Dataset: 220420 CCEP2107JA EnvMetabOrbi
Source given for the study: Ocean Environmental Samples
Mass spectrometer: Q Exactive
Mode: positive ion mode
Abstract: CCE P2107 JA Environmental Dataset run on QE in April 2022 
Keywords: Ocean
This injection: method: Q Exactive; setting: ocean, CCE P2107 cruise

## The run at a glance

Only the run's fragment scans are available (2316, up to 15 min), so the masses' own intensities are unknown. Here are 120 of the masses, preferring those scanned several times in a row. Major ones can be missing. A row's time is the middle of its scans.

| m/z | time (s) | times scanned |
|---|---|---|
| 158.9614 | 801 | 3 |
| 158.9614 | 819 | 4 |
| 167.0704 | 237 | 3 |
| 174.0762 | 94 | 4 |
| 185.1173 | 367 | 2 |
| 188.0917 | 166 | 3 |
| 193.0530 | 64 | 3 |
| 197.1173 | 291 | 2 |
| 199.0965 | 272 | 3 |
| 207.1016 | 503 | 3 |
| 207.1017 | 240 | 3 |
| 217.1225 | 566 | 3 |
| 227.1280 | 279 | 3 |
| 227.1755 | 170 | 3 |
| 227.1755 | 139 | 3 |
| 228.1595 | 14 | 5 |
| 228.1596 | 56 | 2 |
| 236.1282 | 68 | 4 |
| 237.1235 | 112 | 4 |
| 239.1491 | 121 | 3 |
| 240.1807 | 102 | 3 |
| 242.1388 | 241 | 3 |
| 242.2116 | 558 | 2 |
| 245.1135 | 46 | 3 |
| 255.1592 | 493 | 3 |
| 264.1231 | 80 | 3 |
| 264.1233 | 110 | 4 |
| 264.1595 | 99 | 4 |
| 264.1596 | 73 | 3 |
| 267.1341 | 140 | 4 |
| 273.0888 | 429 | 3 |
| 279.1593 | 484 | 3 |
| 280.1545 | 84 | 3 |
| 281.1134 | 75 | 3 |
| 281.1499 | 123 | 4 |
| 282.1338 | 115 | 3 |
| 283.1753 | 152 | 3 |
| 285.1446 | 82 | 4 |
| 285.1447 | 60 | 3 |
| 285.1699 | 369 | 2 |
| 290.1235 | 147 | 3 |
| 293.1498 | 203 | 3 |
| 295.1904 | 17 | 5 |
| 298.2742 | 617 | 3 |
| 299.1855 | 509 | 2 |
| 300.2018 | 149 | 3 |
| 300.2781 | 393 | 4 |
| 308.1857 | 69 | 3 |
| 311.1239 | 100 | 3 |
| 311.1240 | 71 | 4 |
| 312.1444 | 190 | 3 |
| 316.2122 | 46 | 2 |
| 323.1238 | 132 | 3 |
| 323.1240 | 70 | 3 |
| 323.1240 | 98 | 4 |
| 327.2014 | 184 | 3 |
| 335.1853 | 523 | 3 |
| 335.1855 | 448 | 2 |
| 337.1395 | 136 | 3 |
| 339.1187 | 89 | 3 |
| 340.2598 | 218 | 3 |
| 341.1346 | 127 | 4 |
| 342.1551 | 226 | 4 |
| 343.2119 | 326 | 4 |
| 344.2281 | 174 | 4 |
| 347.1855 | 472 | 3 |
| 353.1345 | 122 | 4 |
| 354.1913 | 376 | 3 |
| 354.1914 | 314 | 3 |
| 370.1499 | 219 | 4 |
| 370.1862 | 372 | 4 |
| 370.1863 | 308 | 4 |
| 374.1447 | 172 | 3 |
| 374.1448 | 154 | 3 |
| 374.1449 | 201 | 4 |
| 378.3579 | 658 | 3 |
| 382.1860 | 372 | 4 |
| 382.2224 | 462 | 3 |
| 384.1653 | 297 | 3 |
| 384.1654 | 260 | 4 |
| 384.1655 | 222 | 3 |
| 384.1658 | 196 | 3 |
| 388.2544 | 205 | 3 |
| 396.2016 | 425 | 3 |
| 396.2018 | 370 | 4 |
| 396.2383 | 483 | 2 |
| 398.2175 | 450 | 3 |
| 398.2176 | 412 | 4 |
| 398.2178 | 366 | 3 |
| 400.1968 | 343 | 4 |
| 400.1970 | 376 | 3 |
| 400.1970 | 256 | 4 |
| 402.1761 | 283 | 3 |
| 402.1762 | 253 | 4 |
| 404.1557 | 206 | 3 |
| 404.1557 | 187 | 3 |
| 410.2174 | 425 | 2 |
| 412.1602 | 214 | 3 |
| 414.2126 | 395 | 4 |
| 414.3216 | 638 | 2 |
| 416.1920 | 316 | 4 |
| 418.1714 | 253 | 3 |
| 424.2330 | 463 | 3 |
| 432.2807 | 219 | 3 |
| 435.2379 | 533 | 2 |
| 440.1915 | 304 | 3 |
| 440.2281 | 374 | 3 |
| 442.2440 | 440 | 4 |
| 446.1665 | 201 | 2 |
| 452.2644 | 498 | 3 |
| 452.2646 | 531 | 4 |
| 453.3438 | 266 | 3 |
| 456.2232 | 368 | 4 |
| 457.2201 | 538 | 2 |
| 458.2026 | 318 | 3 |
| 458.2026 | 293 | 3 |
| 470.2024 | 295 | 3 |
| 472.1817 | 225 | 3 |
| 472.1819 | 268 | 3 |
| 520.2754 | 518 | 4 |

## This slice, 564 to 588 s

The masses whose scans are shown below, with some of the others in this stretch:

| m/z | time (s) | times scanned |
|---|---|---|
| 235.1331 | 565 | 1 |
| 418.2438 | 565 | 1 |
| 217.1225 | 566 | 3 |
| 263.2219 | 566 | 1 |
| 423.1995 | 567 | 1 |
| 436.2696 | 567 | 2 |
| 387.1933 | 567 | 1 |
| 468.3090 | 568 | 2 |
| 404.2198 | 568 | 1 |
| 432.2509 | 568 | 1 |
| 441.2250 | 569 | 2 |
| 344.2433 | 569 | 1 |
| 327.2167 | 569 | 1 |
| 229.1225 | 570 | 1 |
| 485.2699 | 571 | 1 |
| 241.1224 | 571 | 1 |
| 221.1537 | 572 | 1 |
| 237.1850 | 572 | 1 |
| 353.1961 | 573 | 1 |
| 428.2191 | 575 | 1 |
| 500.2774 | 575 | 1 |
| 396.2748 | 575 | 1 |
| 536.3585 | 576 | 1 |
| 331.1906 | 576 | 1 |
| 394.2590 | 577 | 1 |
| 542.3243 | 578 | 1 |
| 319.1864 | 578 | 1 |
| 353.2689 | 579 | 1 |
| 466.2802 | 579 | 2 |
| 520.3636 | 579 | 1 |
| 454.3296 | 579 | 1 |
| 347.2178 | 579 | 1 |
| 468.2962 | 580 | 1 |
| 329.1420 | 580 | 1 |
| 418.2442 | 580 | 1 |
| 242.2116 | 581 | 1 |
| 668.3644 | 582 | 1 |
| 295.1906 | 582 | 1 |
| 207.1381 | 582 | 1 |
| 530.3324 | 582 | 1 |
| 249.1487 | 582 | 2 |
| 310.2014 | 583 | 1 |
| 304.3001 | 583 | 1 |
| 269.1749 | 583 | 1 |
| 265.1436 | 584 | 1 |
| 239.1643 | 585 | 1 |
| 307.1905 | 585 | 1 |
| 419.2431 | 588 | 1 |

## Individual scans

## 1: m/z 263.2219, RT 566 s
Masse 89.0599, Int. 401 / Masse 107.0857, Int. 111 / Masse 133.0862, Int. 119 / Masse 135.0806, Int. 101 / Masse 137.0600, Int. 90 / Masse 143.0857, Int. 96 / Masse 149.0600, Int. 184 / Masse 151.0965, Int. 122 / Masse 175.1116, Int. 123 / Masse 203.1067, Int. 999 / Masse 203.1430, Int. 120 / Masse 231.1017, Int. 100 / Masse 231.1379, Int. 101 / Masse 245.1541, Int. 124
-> Composition C14H31O4+; not identified further. This scan alone may not settle the call. Much of the strong signal is not assigned to this ion.

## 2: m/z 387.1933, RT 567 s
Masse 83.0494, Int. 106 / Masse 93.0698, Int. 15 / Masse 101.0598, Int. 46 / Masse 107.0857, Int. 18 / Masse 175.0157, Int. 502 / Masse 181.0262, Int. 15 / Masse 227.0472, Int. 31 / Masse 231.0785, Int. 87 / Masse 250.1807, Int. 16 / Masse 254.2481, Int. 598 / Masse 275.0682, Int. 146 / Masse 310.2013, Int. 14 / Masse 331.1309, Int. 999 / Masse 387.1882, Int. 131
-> Precursor loses C4H8 to 331.1309. Assigned product ions: 101.0598 C5H9O2+, 83.0494 C5H7O+. Likely formula C21H26N2O5 ([M+H]+, ion C21H27N2O5+).

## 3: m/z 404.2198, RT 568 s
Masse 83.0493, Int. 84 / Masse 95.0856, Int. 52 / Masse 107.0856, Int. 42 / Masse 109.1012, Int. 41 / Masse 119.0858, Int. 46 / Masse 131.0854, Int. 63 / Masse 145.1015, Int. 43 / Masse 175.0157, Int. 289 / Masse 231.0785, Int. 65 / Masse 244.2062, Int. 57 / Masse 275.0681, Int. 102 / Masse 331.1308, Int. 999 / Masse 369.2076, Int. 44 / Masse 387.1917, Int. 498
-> Elutes with scan 2, and the two masses fit one molecule, C21H26N2O5, as [M+H]+ there and [M+NH4]+ here. From this scan alone: Reads as metal adduct ion.

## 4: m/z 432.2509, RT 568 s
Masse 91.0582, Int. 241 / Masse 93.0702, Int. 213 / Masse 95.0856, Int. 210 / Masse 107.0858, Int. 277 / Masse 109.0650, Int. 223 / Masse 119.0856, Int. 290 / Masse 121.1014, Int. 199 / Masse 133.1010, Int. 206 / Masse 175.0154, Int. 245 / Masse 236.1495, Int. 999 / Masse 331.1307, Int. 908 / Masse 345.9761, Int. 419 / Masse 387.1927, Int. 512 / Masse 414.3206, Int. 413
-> Precursor loses C2H7N to 387.1927. Low-mass fragments fit 119.0856 C9H11+, 109.0650 C7H9O+, 107.0858 C8H11+, 95.0856 C7H11+, 93.0702 C7H9+. Formula candidates: C21H39NO6P+ 0.16.

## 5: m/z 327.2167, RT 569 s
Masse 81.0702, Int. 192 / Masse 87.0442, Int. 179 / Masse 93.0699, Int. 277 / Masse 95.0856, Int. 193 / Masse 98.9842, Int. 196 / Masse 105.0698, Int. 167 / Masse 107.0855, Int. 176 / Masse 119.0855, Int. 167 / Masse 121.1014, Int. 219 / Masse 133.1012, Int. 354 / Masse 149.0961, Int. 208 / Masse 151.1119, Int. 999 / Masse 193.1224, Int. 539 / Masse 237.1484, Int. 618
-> Peaks explained: 237.1484 C14H21O3+, 193.1224 C12H17O2+, 151.1119 C10H15O+, 133.1012 C10H13+. Likely formula C18H30O5 ([M+H]+, ion C18H31O5+).

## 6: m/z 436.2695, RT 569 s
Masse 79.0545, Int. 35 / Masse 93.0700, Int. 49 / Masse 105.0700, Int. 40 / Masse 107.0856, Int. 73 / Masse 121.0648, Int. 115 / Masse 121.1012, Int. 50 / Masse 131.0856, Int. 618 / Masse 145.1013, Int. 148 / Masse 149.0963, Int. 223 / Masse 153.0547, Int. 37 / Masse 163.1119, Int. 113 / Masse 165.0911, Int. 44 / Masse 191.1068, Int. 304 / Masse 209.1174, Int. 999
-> Fragment formulas: 209.1174 C12H17O3+, 131.0856 C10H11+. Likely formula C24H34O6 ([M+NH4]+, ion C24H38NO6+).

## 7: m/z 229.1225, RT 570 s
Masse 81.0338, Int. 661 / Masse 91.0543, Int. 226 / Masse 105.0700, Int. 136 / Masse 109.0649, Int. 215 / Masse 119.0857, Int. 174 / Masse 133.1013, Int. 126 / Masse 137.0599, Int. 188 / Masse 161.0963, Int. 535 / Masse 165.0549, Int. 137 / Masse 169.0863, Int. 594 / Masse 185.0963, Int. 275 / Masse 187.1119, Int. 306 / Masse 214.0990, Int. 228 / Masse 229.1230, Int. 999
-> Fragments: 187.1119 C13H15O+, 185.0963 C13H13O+, 161.0963 C11H13O+, 81.0338 C5H5O+. Composition C15H17O2+; not identified further.

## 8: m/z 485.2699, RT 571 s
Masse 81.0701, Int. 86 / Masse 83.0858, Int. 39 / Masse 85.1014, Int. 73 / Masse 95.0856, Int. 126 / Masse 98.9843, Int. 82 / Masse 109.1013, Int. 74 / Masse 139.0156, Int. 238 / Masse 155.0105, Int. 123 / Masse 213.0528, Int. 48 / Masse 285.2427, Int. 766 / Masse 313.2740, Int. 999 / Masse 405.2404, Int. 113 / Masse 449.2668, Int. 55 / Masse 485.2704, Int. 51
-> Low-mass fragments fit 109.1013 C8H13+, 95.0856 C7H11+, 85.1014 C6H13+, 81.0701 C6H9+.

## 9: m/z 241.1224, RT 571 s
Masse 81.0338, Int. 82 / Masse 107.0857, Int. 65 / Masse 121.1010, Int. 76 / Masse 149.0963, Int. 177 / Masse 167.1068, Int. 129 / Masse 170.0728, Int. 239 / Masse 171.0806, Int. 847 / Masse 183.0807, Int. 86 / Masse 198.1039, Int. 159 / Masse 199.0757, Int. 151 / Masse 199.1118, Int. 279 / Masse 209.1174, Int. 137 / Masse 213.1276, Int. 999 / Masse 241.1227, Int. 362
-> Peaks explained: 213.1276 C15H17O+, 199.1118 C14H15O+, 199.0757 C13H11O2+, 183.0807 C13H11O+, 171.0806 C12H11O+, 149.0963 C10H13O+. Composition C16H17O2+; not identified further.

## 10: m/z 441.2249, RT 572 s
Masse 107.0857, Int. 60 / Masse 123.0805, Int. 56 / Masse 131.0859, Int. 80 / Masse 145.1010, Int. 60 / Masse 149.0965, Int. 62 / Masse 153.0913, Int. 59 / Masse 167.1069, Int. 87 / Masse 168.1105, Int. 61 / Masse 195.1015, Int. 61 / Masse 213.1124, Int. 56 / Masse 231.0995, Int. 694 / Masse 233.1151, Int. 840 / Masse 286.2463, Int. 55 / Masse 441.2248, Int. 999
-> Comes out with scan 6, and together they fit one molecule, C24H34O6, as [M+NH4]+ there and [M+Na]+ here. That would make the ion C24H34NaO6+.

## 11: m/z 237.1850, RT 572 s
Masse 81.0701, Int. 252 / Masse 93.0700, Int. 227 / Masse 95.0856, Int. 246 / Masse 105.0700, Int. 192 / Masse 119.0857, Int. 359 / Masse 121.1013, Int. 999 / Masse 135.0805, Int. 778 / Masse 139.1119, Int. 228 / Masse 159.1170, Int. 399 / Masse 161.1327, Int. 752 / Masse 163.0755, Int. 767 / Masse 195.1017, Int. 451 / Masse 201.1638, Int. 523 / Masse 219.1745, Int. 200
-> Assigned ions: 201.1638 C15H21+, 161.1327 C12H17+, 135.0805 C9H11O+, 121.1013 C9H13+. Composition C15H25O2+; not identified further.
Candidates, with the chance of each:
- 0.07 farnesoic acid, CC(C)=CCCC(C)=CCCC(C)=CC(=O)O as [M+H]+
- 0.03 CC(=CC(=O)O)CCC1C(C)(C)CCCC1(C)O as [M+H-H2O]+
- 0.90 not listed

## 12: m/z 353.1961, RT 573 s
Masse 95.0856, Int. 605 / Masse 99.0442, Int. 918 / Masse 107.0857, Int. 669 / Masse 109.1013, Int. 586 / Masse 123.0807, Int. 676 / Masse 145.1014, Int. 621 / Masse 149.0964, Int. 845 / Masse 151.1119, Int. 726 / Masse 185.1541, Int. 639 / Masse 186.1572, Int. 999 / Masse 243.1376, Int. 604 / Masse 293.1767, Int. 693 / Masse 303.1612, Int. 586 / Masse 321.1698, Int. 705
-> Precursor loses CH4O to 321.1698. Peaks explained: 321.1698 C18H25O5+, 151.1119 C10H15O+, 149.0964 C10H13O+, 123.0807 C8H11O+, 107.0857 C8H11+, 99.0442 C5H7O2+. Composition C19H29O6+; not identified further.

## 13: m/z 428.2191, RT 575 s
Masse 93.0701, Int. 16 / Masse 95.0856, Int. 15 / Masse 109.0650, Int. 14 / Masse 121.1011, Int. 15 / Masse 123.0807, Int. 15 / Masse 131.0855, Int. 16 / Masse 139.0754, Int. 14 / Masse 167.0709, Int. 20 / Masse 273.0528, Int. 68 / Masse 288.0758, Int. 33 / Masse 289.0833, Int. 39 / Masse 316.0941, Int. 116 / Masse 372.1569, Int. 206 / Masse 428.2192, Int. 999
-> Reads as metal adduct ion.

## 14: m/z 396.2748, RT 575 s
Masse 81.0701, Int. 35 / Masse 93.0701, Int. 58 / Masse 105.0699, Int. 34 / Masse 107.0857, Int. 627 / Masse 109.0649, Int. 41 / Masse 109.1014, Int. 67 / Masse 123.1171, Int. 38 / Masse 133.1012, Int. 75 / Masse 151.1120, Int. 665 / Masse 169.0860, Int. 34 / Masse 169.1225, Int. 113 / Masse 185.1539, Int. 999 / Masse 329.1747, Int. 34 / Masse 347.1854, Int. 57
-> Peaks explained: 185.1539 C11H21O2+, 151.1120 C10H15O+. Likely formula C22H34O5 ([M+NH4]+, ion C22H38NO5+).

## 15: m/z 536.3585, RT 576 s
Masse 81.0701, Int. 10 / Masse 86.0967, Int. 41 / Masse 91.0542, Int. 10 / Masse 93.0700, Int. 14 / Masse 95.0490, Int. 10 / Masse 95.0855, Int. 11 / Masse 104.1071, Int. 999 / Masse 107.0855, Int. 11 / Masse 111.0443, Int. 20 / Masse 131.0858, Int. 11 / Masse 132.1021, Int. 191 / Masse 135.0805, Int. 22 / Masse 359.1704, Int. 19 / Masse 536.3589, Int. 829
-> Likely LDGCC 20:5, CCC=CCC=CCC=CCC=CCC=CCCCC(=O)OCC(O)COC(OCC[N+](C)(C)C)C(=O)[O-] or a close isomer (C30H49NO7, [M+H]+). This scan alone may not settle the call.

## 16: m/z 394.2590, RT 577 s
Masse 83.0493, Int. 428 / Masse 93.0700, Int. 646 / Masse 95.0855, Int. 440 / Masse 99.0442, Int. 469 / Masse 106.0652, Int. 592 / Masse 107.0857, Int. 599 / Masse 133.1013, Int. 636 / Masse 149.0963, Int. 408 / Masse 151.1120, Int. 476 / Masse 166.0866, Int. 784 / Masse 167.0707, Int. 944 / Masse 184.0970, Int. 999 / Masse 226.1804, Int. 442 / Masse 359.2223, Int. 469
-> Fragment formulas: 184.0970 C9H14NO3+, 167.0707 C9H11O3+, 166.0866 C9H12NO2+, 133.1013 C10H13+, 107.0857 C8H11+, 93.0700 C7H9+. Composition C22H36NO5+; not identified further.

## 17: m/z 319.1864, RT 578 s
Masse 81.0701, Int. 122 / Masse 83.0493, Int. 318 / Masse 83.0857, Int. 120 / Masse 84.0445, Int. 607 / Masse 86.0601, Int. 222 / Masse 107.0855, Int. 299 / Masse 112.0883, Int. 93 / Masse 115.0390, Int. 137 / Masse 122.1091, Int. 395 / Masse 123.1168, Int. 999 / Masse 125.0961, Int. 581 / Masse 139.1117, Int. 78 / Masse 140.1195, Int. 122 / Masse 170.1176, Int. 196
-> Fragment formulas: 125.0961 C8H13O+, 123.1168 C9H15+, 107.0855 C8H11+, 86.0601 C4H8NO+, 84.0445 C4H6NO+, 83.0493 C5H7O+. Formula C14H26N2O6 ([M+H]+), rings plus double bonds: 3. No structure assigned.

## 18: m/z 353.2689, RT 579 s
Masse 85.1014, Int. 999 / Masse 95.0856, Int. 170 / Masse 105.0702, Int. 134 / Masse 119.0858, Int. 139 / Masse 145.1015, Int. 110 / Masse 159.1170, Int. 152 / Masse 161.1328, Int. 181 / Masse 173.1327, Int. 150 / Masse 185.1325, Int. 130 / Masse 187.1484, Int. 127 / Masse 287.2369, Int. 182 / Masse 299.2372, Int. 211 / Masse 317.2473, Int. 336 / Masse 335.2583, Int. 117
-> Fragment formulas: 317.2473 C21H33O2+, 299.2372 C21H31O+, 287.2369 C20H31O+, 85.1014 C6H13+. Likely formula C21H36O4 ([M+H]+, ion C21H37O4+).

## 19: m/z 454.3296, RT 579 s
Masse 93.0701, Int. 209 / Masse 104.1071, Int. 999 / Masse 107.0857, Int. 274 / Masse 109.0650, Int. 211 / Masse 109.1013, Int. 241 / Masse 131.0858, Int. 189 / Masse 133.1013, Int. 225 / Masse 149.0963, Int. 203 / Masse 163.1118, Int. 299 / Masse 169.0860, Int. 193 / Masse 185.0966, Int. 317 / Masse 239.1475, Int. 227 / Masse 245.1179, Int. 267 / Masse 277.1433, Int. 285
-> Likely formula C22H48NO6P ([M+H]+, ion C22H49NO6P+). Class: Glycerophospholipids. This scan alone may not settle the call.

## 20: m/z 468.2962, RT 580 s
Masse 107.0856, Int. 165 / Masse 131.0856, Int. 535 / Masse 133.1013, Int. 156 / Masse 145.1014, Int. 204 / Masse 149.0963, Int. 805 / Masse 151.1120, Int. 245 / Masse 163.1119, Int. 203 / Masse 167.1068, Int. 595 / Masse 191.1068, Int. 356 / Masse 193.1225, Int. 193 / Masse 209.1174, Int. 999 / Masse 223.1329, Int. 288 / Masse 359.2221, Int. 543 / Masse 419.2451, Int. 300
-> Fragment formulas: 359.2221 C22H31O4+, 209.1174 C12H17O3+, 191.1068 C12H15O2+, 167.1068 C10H15O2+, 149.0963 C10H13O+, 131.0856 C10H11+. Likely formula C25H38O7 ([M+NH4]+, ion C25H42NO7+).

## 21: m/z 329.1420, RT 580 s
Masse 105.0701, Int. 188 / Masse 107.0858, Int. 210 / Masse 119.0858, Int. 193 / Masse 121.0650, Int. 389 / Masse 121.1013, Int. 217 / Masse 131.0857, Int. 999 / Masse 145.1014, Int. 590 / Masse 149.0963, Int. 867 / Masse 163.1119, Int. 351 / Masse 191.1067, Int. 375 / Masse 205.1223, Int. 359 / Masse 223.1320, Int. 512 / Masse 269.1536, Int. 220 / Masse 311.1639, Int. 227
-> Low-mass fragments fit 163.1119 C11H15O+, 149.0963 C10H13O+, 145.1014 C11H13+, 131.0857 C10H11+, 121.0650 C8H9O+. Formula candidates: C16H25O5S+ 0.22.

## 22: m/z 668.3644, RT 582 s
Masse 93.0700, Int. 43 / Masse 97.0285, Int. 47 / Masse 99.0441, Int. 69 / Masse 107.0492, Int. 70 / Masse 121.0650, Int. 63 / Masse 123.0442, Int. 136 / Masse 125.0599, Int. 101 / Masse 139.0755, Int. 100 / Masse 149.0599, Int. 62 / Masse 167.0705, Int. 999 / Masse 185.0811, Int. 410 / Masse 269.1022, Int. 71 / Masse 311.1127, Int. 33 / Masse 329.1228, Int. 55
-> Peaks explained: 185.0811 C9H13O4+, 167.0705 C9H11O3+. Likely formula C34H50O12 ([M+NH4]+, ion C34H54NO12+).

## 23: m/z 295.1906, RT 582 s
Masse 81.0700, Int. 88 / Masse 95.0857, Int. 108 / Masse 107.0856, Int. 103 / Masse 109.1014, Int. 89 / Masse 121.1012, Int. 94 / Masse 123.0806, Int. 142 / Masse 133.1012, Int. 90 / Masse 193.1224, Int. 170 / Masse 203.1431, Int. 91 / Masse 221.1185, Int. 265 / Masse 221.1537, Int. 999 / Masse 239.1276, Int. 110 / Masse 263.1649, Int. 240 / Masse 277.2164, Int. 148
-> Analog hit: Methyl jasmonate | CCC=CCC1C(=O)CCC1CC(=O)OC | [M+H]+ | delta +70.0419 | +C4H6O. Likely C17H26O4, observed as [M+H]+. Treat the relationship as a lead only.

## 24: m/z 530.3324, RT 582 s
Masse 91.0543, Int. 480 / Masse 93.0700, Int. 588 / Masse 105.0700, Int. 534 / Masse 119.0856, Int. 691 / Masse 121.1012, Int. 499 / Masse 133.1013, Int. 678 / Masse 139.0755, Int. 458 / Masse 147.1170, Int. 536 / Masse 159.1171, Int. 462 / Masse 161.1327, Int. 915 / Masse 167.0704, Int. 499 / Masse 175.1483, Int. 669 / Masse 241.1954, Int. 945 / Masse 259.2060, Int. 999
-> Fragments: 259.2060 C18H27O+, 241.1954 C18H25+. Composition C27H48NO9+; not identified further.

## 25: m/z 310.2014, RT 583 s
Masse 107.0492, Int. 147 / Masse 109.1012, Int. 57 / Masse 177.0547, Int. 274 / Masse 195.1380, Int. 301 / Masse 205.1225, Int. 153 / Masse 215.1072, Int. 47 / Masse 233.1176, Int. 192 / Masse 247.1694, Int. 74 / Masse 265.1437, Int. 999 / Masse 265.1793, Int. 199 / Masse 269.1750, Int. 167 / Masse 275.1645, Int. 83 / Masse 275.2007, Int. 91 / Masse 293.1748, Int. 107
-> Assigned ions: 265.1793 C16H25O3+, 265.1437 C15H21O4+, 195.1380 C12H19O2+. Ion formula probably C17H28NO4+.

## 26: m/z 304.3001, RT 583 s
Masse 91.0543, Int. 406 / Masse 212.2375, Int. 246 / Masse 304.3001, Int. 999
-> Assigned product ions: 212.2375 C14H30N+, 91.0543 C7H7+. [M]+ of C21H38N: Benzododecinium, CCCCCCCCCCCC[N+](C)(C)Cc1ccccc1, or an isomer much like it. Class: Benzene and substituted derivatives.

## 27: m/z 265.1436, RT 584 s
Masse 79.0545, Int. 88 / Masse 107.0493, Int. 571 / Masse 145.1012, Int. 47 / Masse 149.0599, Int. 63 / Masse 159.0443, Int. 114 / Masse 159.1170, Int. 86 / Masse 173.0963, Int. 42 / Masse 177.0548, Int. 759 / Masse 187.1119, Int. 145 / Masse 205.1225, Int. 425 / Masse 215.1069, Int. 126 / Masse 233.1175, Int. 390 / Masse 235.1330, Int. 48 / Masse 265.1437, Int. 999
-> Assigned product ions: 233.1175 C14H17O3+, 205.1225 C13H17O2+, 177.0548 C10H9O3+, 107.0493 C7H7O+. Composition C15H21O4+; not identified further.

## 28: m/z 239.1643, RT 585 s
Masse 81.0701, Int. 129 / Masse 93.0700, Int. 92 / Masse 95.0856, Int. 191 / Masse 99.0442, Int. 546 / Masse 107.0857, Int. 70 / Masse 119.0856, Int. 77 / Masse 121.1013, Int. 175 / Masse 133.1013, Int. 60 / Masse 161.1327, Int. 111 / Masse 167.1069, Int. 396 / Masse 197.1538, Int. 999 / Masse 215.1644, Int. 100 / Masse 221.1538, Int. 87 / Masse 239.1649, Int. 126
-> Assigned ions: 197.1538 C12H21O2+, 167.1069 C10H15O2+, 99.0442 C5H7O2+. Composition C14H23O3+; not identified further.

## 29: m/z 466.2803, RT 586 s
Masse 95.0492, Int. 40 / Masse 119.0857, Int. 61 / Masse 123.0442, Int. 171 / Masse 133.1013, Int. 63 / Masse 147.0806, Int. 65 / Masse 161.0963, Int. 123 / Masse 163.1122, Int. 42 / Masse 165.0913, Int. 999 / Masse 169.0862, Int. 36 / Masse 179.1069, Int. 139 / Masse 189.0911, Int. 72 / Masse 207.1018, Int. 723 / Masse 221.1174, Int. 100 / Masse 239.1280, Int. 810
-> Peaks explained: 239.1280 C13H19O4+, 207.1018 C12H15O3+, 165.0913 C10H13O2+, 123.0442 C7H7O2+. Likely formula C25H36O7 ([M+NH4]+, ion C25H40NO7+).

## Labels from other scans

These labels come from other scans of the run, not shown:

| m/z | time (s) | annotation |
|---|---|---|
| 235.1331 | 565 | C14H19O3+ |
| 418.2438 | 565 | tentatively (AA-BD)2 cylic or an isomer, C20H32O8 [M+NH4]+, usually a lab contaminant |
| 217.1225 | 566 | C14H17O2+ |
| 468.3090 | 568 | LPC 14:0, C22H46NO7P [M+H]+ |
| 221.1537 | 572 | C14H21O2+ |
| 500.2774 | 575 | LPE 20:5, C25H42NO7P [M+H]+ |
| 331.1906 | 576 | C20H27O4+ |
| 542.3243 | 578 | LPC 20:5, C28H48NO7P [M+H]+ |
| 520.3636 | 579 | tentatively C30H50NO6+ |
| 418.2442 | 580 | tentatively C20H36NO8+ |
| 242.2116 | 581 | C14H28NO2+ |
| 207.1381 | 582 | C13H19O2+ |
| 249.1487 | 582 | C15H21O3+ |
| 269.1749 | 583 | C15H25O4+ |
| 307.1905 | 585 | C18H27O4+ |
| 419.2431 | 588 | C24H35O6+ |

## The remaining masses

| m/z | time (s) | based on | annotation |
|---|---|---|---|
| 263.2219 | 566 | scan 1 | probably C14H31O4+ (the spectrum may be mixed) |
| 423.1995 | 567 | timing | probably [M+Na]+ of the molecule that gives 418.2438 (tentatively (AA-BD)2 cylic or an isomer), usually a lab contaminant |
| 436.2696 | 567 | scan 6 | probably C24H34O6 [M+NH4]+ |
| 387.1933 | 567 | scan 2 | probably C21H26N2O5 [M+H]+ |
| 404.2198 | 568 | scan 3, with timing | probably [M+NH4]+ of the molecule that gives 387.1933 (C21H26N2O5) |
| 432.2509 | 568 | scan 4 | not assigned |
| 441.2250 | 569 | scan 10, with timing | probably [M+Na]+ of the molecule that gives 436.2696 (C24H34O6) |
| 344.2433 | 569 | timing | probably [M+NH4]+ of the molecule that gives 327.2167 (C18H30O5) |
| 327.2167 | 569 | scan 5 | probably C18H30O5 [M+H]+ |
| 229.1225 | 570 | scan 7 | C15H17O2+ |
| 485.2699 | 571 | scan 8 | not assigned |
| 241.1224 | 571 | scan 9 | C16H17O2+ |
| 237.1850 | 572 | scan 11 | C15H25O2+ |
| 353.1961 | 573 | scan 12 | C19H29O6+ |
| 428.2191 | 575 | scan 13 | probably a metal adduct ion |
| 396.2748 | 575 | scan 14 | probably C22H34O5 [M+NH4]+ |
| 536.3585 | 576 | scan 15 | likely LDGCC 20:5 or an isomer, C30H49NO7 [M+H]+ |
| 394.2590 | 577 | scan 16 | C22H36NO5+ |
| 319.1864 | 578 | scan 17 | probably C14H26N2O6 [M+H]+ |
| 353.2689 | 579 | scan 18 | probably C21H36O4 [M+H]+ |
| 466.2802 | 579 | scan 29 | probably C25H36O7 [M+NH4]+ |
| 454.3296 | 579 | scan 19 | probably C22H48NO6P [M+H]+ |
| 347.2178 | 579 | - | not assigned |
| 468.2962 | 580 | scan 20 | probably C25H38O7 [M+NH4]+ |
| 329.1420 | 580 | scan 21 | not assigned |
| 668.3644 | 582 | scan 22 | probably C34H50O12 [M+NH4]+ |
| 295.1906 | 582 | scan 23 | probably C17H26O4 [M+H]+ |
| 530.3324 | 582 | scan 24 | C27H48NO9+ |
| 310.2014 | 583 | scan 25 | tentatively C17H28NO4+ |
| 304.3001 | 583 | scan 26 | Benzododecinium or an isomer, C21H38N [M]+, usually a lab contaminant |
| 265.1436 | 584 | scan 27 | C15H21O4+ |
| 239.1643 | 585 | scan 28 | C14H23O3+ |

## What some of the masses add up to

- At 565 s, 2 masses probably come from one molecule, tentatively (AA-BD)2 cylic or an isomer (C20H32O8), usually a lab contaminant: 418.2438 [M+NH4]+ and 423.1995 [M+Na]+.
- At 567 s, 2 masses probably come from one molecule, C24H34O6: 436.2696 [M+NH4]+ and 441.2250 [M+Na]+.
- At 567 s, 2 masses probably come from one molecule, C21H26N2O5: 387.1933 [M+H]+ and 404.2198 [M+NH4]+.
- At 569 s, 2 masses probably come from one molecule, C18H30O5: 327.2167 [M+H]+ and 344.2433 [M+NH4]+.